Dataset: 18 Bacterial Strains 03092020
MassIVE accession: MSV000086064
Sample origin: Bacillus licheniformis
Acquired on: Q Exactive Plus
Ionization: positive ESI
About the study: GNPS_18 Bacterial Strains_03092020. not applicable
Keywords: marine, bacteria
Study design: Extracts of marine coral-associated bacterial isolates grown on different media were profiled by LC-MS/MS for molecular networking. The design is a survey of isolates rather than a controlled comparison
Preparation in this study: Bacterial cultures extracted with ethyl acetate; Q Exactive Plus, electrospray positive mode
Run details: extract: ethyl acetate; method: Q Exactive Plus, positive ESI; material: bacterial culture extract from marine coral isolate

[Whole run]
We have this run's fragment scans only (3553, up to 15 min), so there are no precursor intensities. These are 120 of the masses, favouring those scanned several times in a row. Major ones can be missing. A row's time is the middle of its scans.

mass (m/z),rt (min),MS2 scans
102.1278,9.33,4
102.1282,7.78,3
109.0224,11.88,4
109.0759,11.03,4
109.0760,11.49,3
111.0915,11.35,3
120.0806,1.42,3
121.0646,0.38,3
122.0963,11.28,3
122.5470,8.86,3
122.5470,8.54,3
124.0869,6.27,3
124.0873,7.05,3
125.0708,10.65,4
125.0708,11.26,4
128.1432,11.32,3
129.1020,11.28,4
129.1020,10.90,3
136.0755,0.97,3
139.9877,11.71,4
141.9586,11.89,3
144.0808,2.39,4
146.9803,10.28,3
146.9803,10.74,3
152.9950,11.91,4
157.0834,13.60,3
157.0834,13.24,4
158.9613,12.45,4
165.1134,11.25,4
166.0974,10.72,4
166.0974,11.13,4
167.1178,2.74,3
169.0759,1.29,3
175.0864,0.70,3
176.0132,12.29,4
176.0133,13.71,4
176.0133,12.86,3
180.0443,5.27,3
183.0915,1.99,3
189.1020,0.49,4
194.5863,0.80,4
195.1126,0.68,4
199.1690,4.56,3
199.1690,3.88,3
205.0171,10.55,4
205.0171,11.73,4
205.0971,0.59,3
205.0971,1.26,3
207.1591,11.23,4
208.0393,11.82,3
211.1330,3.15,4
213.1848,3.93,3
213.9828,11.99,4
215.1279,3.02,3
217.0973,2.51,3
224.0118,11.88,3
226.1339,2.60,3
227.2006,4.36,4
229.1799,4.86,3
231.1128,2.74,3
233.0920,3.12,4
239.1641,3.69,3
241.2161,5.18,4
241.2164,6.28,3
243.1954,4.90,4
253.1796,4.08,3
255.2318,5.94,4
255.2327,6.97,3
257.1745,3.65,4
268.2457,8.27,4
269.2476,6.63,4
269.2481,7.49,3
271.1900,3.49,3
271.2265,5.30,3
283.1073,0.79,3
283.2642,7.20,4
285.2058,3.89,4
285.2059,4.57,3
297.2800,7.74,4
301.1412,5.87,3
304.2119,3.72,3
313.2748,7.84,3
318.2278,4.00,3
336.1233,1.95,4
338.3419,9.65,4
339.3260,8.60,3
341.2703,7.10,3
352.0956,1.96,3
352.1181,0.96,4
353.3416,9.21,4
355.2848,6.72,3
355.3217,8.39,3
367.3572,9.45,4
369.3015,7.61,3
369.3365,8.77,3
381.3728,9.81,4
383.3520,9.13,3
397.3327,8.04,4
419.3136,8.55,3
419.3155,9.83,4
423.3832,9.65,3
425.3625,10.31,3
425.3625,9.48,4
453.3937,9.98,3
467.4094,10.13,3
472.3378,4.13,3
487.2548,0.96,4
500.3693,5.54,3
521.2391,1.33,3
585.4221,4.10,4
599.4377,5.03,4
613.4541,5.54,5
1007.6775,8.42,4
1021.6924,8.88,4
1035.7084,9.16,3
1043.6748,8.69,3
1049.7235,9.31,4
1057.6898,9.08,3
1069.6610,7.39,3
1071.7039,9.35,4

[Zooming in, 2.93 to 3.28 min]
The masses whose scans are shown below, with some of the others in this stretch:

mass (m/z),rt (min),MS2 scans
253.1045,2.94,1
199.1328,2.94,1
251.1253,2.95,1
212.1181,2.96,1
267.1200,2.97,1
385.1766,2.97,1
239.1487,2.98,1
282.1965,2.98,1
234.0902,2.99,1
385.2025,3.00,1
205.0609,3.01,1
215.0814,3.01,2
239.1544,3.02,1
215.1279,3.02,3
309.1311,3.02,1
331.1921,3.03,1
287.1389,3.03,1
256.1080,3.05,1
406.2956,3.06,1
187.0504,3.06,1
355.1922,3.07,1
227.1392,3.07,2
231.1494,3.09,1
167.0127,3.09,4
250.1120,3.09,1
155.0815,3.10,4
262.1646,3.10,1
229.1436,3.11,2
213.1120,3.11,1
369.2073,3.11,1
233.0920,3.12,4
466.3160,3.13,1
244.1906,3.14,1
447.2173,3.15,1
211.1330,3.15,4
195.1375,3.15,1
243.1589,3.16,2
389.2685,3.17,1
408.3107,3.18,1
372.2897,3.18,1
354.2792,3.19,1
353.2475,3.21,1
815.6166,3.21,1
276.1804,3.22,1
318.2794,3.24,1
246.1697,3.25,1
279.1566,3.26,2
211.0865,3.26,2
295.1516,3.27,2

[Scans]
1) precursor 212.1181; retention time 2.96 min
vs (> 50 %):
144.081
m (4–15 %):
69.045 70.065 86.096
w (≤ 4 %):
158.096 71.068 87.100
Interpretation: C13H14N3+; most likely C13H13N3 as [M+H]+. No structure assigned. Confidence 0.83.
Structure candidates for C13H13N3 [M+H]+, most likely first: N#CCN1CCc2c([nH]c3ccccc23)C1 (in silico) 12%; N#CCN1CCc2[nH]c3ccccc3c2C1 (in silico) 6%; not listed 82%
Peaks: 69.045 = C3H5N2+ (C10H9N lost); 70.065 = C4H8N+ (C9H6N2 lost); 144.081 = C10H10N+ (C3H4N2 lost)

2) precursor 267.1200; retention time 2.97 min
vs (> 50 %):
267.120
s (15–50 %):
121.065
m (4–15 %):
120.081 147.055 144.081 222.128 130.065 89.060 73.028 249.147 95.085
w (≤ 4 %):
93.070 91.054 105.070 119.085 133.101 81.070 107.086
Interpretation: By mass alone: 144.081 C10H10N+, 130.065 C9H8N+, 120.081 C8H10N+, 107.086 C8H11+, 105.070 C8H9+, 95.085 C7H11+, 93.070 C7H9+, 91.054 C7H7+, 89.060 C4H9O2+, 81.070 C6H9+, 73.028 C3H5O2+. Possible markers: 130.065 (indole methylene), 120.081 (phenylalanine immonium), 91.054 (benzyl or tropylium).

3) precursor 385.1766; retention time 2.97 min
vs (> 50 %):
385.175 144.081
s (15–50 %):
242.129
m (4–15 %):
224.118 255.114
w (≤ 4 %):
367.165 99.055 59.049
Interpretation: By mass alone: 144.081 C10H10N+, 99.055 C4H7N2O+.

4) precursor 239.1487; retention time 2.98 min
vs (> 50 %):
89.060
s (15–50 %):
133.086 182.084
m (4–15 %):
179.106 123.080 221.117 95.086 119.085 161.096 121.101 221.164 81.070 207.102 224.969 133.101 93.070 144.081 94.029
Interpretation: Formula candidates: C10H23O6+, score 0.40. By mass alone: 133.086 C6H13O3+, 89.060 C4H9O2+. Possible markers: 133.086 (polyethylene glycol unit), 89.060 (polyethylene glycol unit).

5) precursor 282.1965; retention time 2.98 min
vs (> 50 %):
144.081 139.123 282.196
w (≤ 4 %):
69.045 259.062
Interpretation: Ion formula probably C18H24N3+. Confidence 0.80.
Structure candidates for C18H24N3 [M]+, most likely first: CCCCC[n+]1ccn(CCc2c[nH]c3ccccc23)c1 (in silico) 15%; not listed 85%
Peaks: 139.123 = C8H15N2+ (C10H9N lost); 144.081 = C10H10N+ (C8H14N2 lost); 282.196 = precursor

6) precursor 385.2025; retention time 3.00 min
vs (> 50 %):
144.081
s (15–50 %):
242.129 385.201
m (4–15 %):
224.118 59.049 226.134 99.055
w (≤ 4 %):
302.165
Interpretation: Formula candidates: C24H25N4O+, score 0.76. If right, neutral C24H24N4O, [M+H]+. Under C24H25N4O+: fragment formulas: 242.129 C14H16N3O+, 226.134 C14H16N3+, 224.118 C14H14N3+, 144.081 C10H10N+, 99.055 C4H7N2O+, 59.049 C3H7O+.

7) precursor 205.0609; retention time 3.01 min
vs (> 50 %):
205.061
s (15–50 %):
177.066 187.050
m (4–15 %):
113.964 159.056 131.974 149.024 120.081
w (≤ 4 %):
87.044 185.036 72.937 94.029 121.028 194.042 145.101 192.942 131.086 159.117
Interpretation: Ion formula probably C10H9N2O3+. Confidence 0.78.
Peaks: 94.029 = C5H4NO+ (C5H5NO2 lost); 121.028 = C7H5O2+ (C3H4N2O lost); 149.024 = C8H5O3+ (C2H4N2 lost); 159.056 = C9H7N2O+ (CH2O2 lost); 177.066 = C9H9N2O2+ (CO lost); 187.050 = C10H7N2O2+ (H2O lost); 205.061 = precursor

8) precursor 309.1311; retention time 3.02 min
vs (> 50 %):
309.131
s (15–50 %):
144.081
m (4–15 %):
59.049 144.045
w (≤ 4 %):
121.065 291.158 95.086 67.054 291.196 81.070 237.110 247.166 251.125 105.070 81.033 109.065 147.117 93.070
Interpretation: Ion formula probably C14H22NaO6+. This spectrum alone may not be enough to confirm it.

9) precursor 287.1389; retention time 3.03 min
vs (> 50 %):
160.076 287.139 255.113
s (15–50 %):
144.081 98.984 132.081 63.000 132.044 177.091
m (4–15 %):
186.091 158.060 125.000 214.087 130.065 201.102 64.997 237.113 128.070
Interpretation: Ion formula probably C16H19N2O3+. Confidence 0.88.
Peaks: 128.070 = C6H10NO2+ (C10H9NO lost); 130.065 = C9H8N+ (C7H11NO3 lost); 132.044 = C8H6NO+ (C8H13NO2 lost); 132.081 = C9H10N+ (C7H9NO3 lost); 144.081 = C10H10N+ (C6H9NO3 lost); 158.060 = C10H8NO+ (C6H11NO2 lost); 160.076 = C10H10NO+ (C6H9NO2 lost); 177.091 = C11H13O2+ (C5H6N2O lost); 186.091 = C12H12NO+ (C4H7NO2 lost); 201.102 = C12H13N2O+ (C4H6O2 lost); 214.087 = C13H12NO2+ (C3H7NO lost); 255.113 = C15H15N2O2+ (CH4O lost); 287.139 = precursor

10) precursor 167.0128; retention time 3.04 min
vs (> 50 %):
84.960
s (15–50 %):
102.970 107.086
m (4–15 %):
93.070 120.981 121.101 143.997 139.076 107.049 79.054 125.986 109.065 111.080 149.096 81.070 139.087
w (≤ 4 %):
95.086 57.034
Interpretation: Probably not a sample metabolite as such: calcium adduct ion, CaC5H7N2O2+. Confidence 0.54.

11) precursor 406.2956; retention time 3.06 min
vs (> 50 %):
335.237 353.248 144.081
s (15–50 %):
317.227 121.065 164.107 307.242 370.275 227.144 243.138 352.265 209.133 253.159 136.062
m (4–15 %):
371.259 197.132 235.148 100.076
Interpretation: C24H40NO4+; most likely C24H39NO4 as [M+H]+. No structure assigned. Confidence 0.84.
Structure candidates for C24H39NO4 [M+H]+, most likely first: CC(CCC(N)=O)C1CCC2C3C(=O)CC4CC(O)CCC4(C)C3CC(O)C12C (in silico) 15%; not listed 85%
Peaks: 100.076 = C5H10NO+; 121.065 = C8H9O+; 144.081 = C10H10N+; 164.107 = C10H14NO+; 197.132 = C15H17+; 209.133 = C16H17+; 307.242 = C23H31+; 317.227 = C24H29+; 335.237 = C24H31O+; 352.265 = C24H34NO+ (3 H2O lost); 353.248 = C24H33O2+ (2 H2O + NH3 lost); 370.275 = C24H36NO2+ (2 H2O lost); 371.259 = C24H35O3+ (H2O + NH3 lost)

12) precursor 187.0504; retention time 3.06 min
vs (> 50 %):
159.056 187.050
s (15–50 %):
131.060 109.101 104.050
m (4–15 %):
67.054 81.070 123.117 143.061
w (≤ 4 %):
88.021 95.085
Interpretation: Ion formula C10H7N2O2+; adduct and structure open. May be an in-source fragment. Confidence 0.92.
Peaks: 104.050 = C7H6N+ (C3HNO2 lost); 131.060 = C8H7N2+ (C2O2 lost); 143.061 = C9H7N2+ (CO2 lost); 159.056 = C9H7N2O+ (CO lost); 187.050 = precursor

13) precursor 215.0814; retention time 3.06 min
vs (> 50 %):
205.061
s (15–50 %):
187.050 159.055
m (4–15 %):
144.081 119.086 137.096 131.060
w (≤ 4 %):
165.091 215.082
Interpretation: nalidixic acid, CCn1cc(C(=O)O)c(=O)c2ccc(C)nc21; C12H12N2O3, [M+H-H2O]+. No standard was run. Much of the strong signal is not assigned to this ion.

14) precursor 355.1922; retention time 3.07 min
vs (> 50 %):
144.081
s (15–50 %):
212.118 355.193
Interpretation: C23H23N4+; most likely C23H22N4 as [M+H]+. No structure assigned. Confidence 0.71.
Structure candidates for C23H22N4 [M+H]+, most likely first: Cc1cccc2c(CN3CCc4cnc(-c5ccccc5)nc4C3)c[nH]c12 17%; Cc1[nH]c2ccccc2c1CN1CCc2cnc(-c3ccccc3)nc2C1 15%; Cc1ccc2[nH]cc(CN3CCc4cnc(-c5ccccc5)nc4C3)c2c1 10%; Cn1cc(CN2CCc3cnc(-c4ccccc4)nc3C2)c2ccccc21 5%; not listed 53%
Peaks: 144.081 = C10H10N+; 212.118 = C13H14N3+ (C10H9N lost); 355.193 = precursor

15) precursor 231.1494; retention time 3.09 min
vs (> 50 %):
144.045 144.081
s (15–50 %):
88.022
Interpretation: C14H19N2O+; most likely C14H18N2O as [M+H]+. No structure assigned. Confidence 0.95. Class: Indoles and derivatives.
Structure candidates for C14H18N2O [M+H]+, most likely first: N-(2-methylbutyl)-1H-indole-2-carboxamide, CCC(C)CNC(=O)c1cc2ccccc2[nH]1 16%; N-(3-methylbutyl)-1H-indole-2-carboxamide, CC(C)CCNC(=O)c1cc2ccccc2[nH]1 7%; tryptamine-C4:0, CCCC(=O)NCCc1c[nH]c2ccccc12 6%; N-[2-(1H-indol-3-yl)ethyl]-2-methylpropanamide, CC(C)C(=O)NCCc1c[nH]c2ccccc12 5%; N-(3-methylbutyl)-1H-indole-3-carboxamide, CC(C)CCNC(=O)c1c[nH]c2ccccc12 4%; not listed 62%
Peaks: 144.045 = C9H6NO+ (C5H13N lost); 144.081 = C10H10N+ (C4H9NO lost)

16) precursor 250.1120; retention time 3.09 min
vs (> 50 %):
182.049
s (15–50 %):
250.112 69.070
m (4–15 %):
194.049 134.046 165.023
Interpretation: Tentatively N-(3-methylbut-2-enyl)-2-methylsulfanyl-7H-purin-6-amine, CSc1nc(NCC=C(C)C)c2[nH]cnc2n1 (C11H15N5S, [M+H]+). Confidence 0.62.
Structure candidates for C11H15N5S [M+H]+, most likely first: N-(3-methylbut-2-enyl)-2-methylsulfanyl-7H-purin-6-amine, CSc1nc(NCC=C(C)C)c2[nH]cnc2n1 62%; not listed 38%
Peaks: 69.070 = C5H9+ (C6H7N5S lost); 134.046 = C5H4N5+ (C6H12S lost); 165.023 = C6H5N4S+ (C5H11N lost); 182.049 = C6H8N5S+ (C5H8 lost); 194.049 = C7H8N5S+ (C4H8 lost); 250.112 = precursor

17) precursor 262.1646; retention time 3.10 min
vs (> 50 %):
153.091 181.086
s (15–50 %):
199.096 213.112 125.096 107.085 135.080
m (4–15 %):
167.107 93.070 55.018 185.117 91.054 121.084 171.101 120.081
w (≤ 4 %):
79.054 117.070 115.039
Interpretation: C12H24NO5+; most likely C12H20O5 as [M+NH4]+. No structure assigned. Confidence 0.99.
Structure candidates for C12H20O5 [M+NH4]+, most likely first: dimethyl 4-oxodecanedioate, COC(=O)CCCCCC(=O)CCC(=O)OC 42%; dimethyl 5-oxodecanedioate, COC(=O)CCCCC(=O)CCCC(=O)OC 4%; not listed 54%
Peaks: 55.018 = C3H3O+; 91.054 = C7H7+; 93.070 = C7H9+; 107.085 = C8H11+; 125.096 = C8H13O+ (C4H11NO4 lost); 135.080 = C9H11O+; 153.091 = C9H13O2+; 167.107 = C10H15O2+; 171.101 = C9H15O3+ (C3H9NO2 lost); 181.086 = C10H13O3+; 185.117 = C10H17O3+ (C2H7NO2 lost); 199.096 = C10H15O4+; 213.112 = C11H17O4+

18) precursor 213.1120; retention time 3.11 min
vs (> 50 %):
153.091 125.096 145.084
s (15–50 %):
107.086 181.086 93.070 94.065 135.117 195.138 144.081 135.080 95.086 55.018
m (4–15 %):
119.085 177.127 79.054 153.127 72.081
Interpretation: Losses from the precursor: CH4O to 181.086, C2H4O2 to 153.091. By mass alone: 144.081 C10H10N+, 135.117 C10H15+, 135.080 C9H11O+, 125.096 C8H13O+, 119.085 C9H11+, 107.086 C8H11+, 95.086 C7H11+, 94.065 C6H8N+, 93.070 C7H9+, 79.054 C6H7+, 72.081 C4H10N+, 55.018 C3H3O+.

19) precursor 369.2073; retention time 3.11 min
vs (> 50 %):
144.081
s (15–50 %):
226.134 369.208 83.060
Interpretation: Ion formula C24H25N4+; adduct and structure open. Confidence 0.98. Class: Indoles and derivatives.
Peaks: 83.060 = C4H7N2+; 144.081 = C10H10N+; 226.134 = C14H16N3+ (C10H9N lost); 369.208 = precursor

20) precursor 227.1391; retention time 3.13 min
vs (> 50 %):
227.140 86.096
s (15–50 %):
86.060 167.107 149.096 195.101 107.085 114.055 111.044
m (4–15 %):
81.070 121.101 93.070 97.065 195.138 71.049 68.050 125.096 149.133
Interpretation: Ion formula C11H19N2O3+; adduct and structure open. Confidence 1.00. Class: Carboxylic acids and derivatives.
Peaks: 68.050 = C4H6N+ (C7H13NO3 lost); 71.049 = C4H7O+ (C7H12N2O2 lost); 81.070 = C6H9+ (C5H10N2O3 lost); 86.060 = C4H8NO+ (C7H11NO2 lost); 86.096 = C5H12N+ (C6H7NO3 lost); 93.070 = C7H9+ (C4H10N2O3 lost); 97.065 = C6H9O+ (C5H10N2O2 lost); 107.085 = C8H11+ (C3H8N2O3 lost); 111.044 = C6H7O2+ (C5H12N2O lost); 114.055 = C5H8NO2+ (C6H11NO lost); 121.101 = C9H13+ (C2H6N2O3 lost); 125.096 = C8H13O+ (C3H6N2O2 lost); 149.096 = C10H13O+ (CH6N2O2 lost); 167.107 = C10H15O2+ (CH4N2O lost); 227.140 = precursor

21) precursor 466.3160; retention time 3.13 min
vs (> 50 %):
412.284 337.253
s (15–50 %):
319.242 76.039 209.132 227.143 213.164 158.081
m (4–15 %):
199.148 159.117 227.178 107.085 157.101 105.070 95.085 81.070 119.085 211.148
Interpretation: [M+H]+, C26H43NO6, CC(CCC(O)=NCC(=O)O)C1CCC2C3C(O)CC4CC(O)CCC4(C)C3CC(O)C12C, glycocholic acid [level 2].
Peaks: 76.039 = C2H6NO2+; 81.070 = C6H9+; 95.085 = C7H11+; 105.070 = C8H9+; 107.085 = C8H11+; 119.085 = C9H11+; 157.101 = C12H13+; 158.081 = C7H12NO3+ from *C(C)CCC(O)=NCC(=O)O; 159.117 = C12H15+; 199.148 = C15H19+; 209.132 = C16H17+; 211.148 = C16H19+; 213.164 = C16H21+; 227.143 = C16H19O+; 319.242 = C24H31+; 337.253 = C24H33O+; 412.284 = C26H38NO3+ (3 H2O lost)

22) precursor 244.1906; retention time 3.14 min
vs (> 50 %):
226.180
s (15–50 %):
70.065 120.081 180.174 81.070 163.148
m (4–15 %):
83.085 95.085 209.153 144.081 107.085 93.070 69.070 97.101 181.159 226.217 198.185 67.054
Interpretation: Ion formula C13H26NO3+; adduct and structure open. Confidence 1.00. Class: Fatty Acyls.
Peaks: 67.054 = C5H7+ (C8H19NO3 lost); 69.070 = C5H9+ (C8H17NO3 lost); 70.065 = C4H8N+ (C9H18O3 lost); 81.070 = C6H9+ (C7H17NO3 lost); 83.085 = C6H11+ (C7H15NO3 lost); 93.070 = C7H9+; 95.085 = C7H11+ (C6H15NO3 lost); 97.101 = C7H13+ (C6H13NO3 lost); 107.085 = C8H11+; 120.081 = C8H10N+; 163.148 = C12H19+; 180.174 = C12H22N+ (CH2O2 + H2O lost); 181.159 = C12H21O+ (CH5NO2 lost); 198.185 = C12H24NO+ (CH2O2 lost); 209.153 = C13H21O2+ (H2O + NH3 lost); 226.180 = C13H24NO2+ (H2O lost)

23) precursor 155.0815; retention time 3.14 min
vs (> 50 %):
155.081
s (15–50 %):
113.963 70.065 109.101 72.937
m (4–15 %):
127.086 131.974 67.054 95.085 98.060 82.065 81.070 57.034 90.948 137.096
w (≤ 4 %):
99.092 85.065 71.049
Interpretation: Ion formula C7H11N2O2+; adduct and structure open.

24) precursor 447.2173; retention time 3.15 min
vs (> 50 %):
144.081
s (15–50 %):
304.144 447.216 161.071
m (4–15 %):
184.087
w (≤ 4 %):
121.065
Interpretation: Ion formula probably C29H27N4O+. Confidence 0.73.
Peaks: 144.081 = C10H10N+; 161.071 = C9H9N2O+; 184.087 = C11H10N3+; 304.144 = C19H18N3O+ (C10H9N lost); 447.216 = precursor

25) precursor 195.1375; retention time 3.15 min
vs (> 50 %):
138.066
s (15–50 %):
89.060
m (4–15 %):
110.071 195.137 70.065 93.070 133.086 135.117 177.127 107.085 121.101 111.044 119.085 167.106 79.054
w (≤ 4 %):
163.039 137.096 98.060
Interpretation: C12H19O2+; most likely C12H18O2 as [M+H]+. No structure assigned.

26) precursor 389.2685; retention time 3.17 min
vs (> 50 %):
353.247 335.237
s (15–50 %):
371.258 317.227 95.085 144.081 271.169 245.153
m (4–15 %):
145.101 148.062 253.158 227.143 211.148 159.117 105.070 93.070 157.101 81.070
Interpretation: Ion formula C24H37O4+; adduct and structure open. Confidence 1.00. Class: Steroids and steroid derivatives.
Peaks: 81.070 = C6H9+; 93.070 = C7H9+; 95.085 = C7H11+; 105.070 = C8H9+; 145.101 = C11H13+; 157.101 = C12H13+; 159.117 = C12H15+; 211.148 = C16H19+ (C8H18O4 lost); 227.143 = C16H19O+ (C8H18O3 lost); 245.153 = C16H21O2+ (C8H16O2 lost); 271.169 = C18H23O2+ (C6H14O2 lost); 317.227 = C24H29+; 335.237 = C24H31O+ (3 H2O lost); 353.247 = C24H33O2+ (2 H2O lost); 371.258 = C24H35O3+ (H2O lost)

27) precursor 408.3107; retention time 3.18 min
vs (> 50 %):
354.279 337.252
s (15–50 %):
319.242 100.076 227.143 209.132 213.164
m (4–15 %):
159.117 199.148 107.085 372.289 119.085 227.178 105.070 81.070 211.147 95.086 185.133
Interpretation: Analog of glycocholic acid (CC(CCC(O)=NCC(=O)O)C1CCC2C3C(O)CC4CC(O)CCC4(C)C3CC(O)C12C); mass difference -58.0055, -C2H2O2. Formula C24H41NO4, [M+H]+. The scaffold is a hypothesis.
Peaks: 81.070 = C6H9+; 100.076 = C5H10NO+; 107.085 = C8H11+; 119.085 = C9H11+; 159.117 = C12H15+; 185.133 = C14H17+; 199.148 = C15H19+; 209.132 = C16H17+; 211.147 = C16H19+; 213.164 = C16H21+; 319.242 = C24H31+; 337.252 = C24H33O+; 354.279 = C24H36NO+ (3 H2O lost); 372.289 = C24H38NO2+ (2 H2O lost)

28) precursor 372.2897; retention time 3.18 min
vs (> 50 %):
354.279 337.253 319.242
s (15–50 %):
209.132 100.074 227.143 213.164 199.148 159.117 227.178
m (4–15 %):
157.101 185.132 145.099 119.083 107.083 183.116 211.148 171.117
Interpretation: Appears at about the same time as scan 27, and the two masses fit one molecule, C24H41NO4, as [M+H]+ there and [M+H-2H2O]+ here. That would make the ion C24H38NO2+.
Peaks: 157.101 = C12H13+; 159.117 = C12H15+; 171.117 = C13H15+; 183.116 = C14H15+ (C10H23NO2 lost); 185.132 = C14H17+ (C10H21NO2 lost); 199.148 = C15H19+ (C9H19NO2 lost); 211.148 = C16H19+ (C8H19NO2 lost); 213.164 = C16H21+ (C8H17NO2 lost); 227.143 = C16H19O+ (C8H19NO lost); 319.242 = C24H31+ (2 H2O + NH3 lost); 337.253 = C24H33O+ (H2O + NH3 lost); 354.279 = C24H36NO+ (H2O lost)

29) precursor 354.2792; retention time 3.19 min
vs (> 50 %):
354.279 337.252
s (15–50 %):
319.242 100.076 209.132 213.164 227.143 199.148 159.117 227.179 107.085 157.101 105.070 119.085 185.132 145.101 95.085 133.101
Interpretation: Ion formula C24H36NO+; adduct and structure open. Confidence 0.92. Class: Steroids and steroid derivatives.
Peaks: 95.085 = C7H11+; 100.076 = C5H10NO+; 105.070 = C8H9+; 107.085 = C8H11+; 119.085 = C9H11+; 133.101 = C10H13+; 145.101 = C11H13+; 157.101 = C12H13+ (C12H23NO lost); 159.117 = C12H15+ (C12H21NO lost); 185.132 = C14H17+ (C10H19NO lost); 199.148 = C15H19+ (C9H17NO lost); 209.132 = C16H17+ (C8H19NO lost); 213.164 = C16H21+ (C8H15NO lost); 227.143 = C16H19O+ (C8H17N lost); 227.179 = C17H23+ (C7H13NO lost); 319.242 = C24H31+ (H2O + NH3 lost); 337.252 = C24H33O+ (NH3 lost); 354.279 = precursor

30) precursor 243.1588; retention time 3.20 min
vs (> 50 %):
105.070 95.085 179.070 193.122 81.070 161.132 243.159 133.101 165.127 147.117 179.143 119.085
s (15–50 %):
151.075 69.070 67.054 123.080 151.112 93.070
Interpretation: C13H23O4+; most likely C13H22O4 as [M+H]+. No structure assigned. Confidence 0.73.
Peaks: 67.054 = C5H7+ (C8H16O4 lost); 69.070 = C5H9+ (C8H14O4 lost); 81.070 = C6H9+ (C7H14O4 lost); 93.070 = C7H9+ (C6H14O4 lost); 95.085 = C7H11+ (C6H12O4 lost); 105.070 = C8H9+; 119.085 = C9H11+; 123.080 = C8H11O+ (C5H12O3 lost); 133.101 = C10H13+; 147.117 = C11H15+; 151.112 = C10H15O+ (C3H8O3 lost); 161.132 = C12H17+; 165.127 = C11H17O+ (C2H6O3 lost); 179.143 = C12H19O+ (CH2O2 + H2O lost); 193.122 = C12H17O2+; 243.159 = precursor

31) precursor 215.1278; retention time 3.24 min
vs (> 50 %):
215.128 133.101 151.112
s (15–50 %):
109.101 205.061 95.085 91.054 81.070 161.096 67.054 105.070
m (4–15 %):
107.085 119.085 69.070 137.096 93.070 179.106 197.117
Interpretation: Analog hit: FA 12:2;O2 | [M+H]+ | delta -14.0157 | -CH2. Formula C11H18O4, [M+H]+. Probably one CH2 fewer (demethylated form or lower homolog); the site is not known. Treat the relationship as a lead only.
Peaks: 67.054 = C5H7+ (C6H12O4 lost); 69.070 = C5H9+ (C6H10O4 lost); 81.070 = C6H9+ (C5H10O4 lost); 91.054 = C7H7+; 93.070 = C7H9+ (C4H10O4 lost); 95.085 = C7H11+ (C4H8O4 lost); 105.070 = C8H9+; 107.085 = C8H11+ (C3H8O4 lost); 109.101 = C8H13+ (C3H6O4 lost); 119.085 = C9H11+; 133.101 = C10H13+; 151.112 = C10H15O+ (CH2O2 + H2O lost); 161.096 = C11H13O+ (3 H2O lost); 179.106 = C11H15O2+ (2 H2O lost); 215.128 = precursor

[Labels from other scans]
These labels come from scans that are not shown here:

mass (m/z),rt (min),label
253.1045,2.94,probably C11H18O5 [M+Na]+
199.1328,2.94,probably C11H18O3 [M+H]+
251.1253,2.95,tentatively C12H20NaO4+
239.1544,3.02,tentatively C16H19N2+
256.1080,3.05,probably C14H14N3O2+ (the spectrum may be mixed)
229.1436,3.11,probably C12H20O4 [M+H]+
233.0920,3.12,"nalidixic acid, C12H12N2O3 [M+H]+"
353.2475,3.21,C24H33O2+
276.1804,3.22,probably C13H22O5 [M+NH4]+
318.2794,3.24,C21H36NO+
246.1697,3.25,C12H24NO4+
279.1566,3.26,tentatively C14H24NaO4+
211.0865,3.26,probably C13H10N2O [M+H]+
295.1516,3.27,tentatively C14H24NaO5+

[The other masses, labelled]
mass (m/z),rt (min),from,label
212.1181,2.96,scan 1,probably C13H13N3 [M+H]+
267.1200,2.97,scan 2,not assigned
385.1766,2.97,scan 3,not assigned
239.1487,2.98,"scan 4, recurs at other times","not assigned (perhaps background, or a peak's tail)"
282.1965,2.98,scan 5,tentatively C18H24N3+
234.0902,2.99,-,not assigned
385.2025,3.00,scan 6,not assigned
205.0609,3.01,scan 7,tentatively C10H9N2O3+
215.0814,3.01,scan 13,"likely nalidixic acid, C12H12N2O3 [M+H-H2O]+ (the spectrum may be mixed)"
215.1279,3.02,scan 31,probably C11H18O4 [M+H]+
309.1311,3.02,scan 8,tentatively C14H22NaO6+
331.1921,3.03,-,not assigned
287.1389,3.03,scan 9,tentatively C16H19N2O3+
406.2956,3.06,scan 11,probably C24H39NO4 [M+H]+
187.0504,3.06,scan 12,C10H7N2O2+
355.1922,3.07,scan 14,probably C23H22N4 [M+H]+
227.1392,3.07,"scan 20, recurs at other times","C11H19N2O3+ (perhaps background, or a peak's tail)"
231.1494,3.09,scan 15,probably C14H18N2O [M+H]+
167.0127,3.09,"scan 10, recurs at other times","probably a calcium adduct ion (perhaps background, or a peak's tail)"
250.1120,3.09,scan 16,"tentatively N-(3-methylbut-2-enyl)-2-methylsulfanyl-7H-purin-6-amine, C11H15N5S [M+H]+"
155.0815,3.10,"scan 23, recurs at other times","probably C7H11N2O2+ (perhaps background, or a peak's tail)"
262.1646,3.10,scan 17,probably C12H20O5 [M+NH4]+
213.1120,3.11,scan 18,not assigned
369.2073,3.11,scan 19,C24H25N4+
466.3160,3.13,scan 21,"putatively glycocholic acid, C26H43NO6 [M+H]+"
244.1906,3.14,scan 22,C13H26NO3+
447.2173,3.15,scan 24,tentatively C29H27N4O+
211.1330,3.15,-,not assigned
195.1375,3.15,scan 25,probably C12H18O2 [M+H]+
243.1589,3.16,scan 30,probably C13H22O4 [M+H]+
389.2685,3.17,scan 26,C24H37O4+
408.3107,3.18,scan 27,probably C24H41NO4 [M+H]+
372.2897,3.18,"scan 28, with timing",probably [M+H-2H2O]+ of the molecule that gives 408.3107 (C24H41NO4)
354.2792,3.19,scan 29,C24H36NO+
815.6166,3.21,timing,probably [2M+H]+ of the molecule that gives 408.3107 (C24H41NO4)

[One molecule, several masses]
- At 3.18 min, 3 masses probably come from one molecule, C24H41NO4: 408.3107 [M+H]+, 372.2897 [M+H-2H2O]+ and 815.6166 [2M+H]+.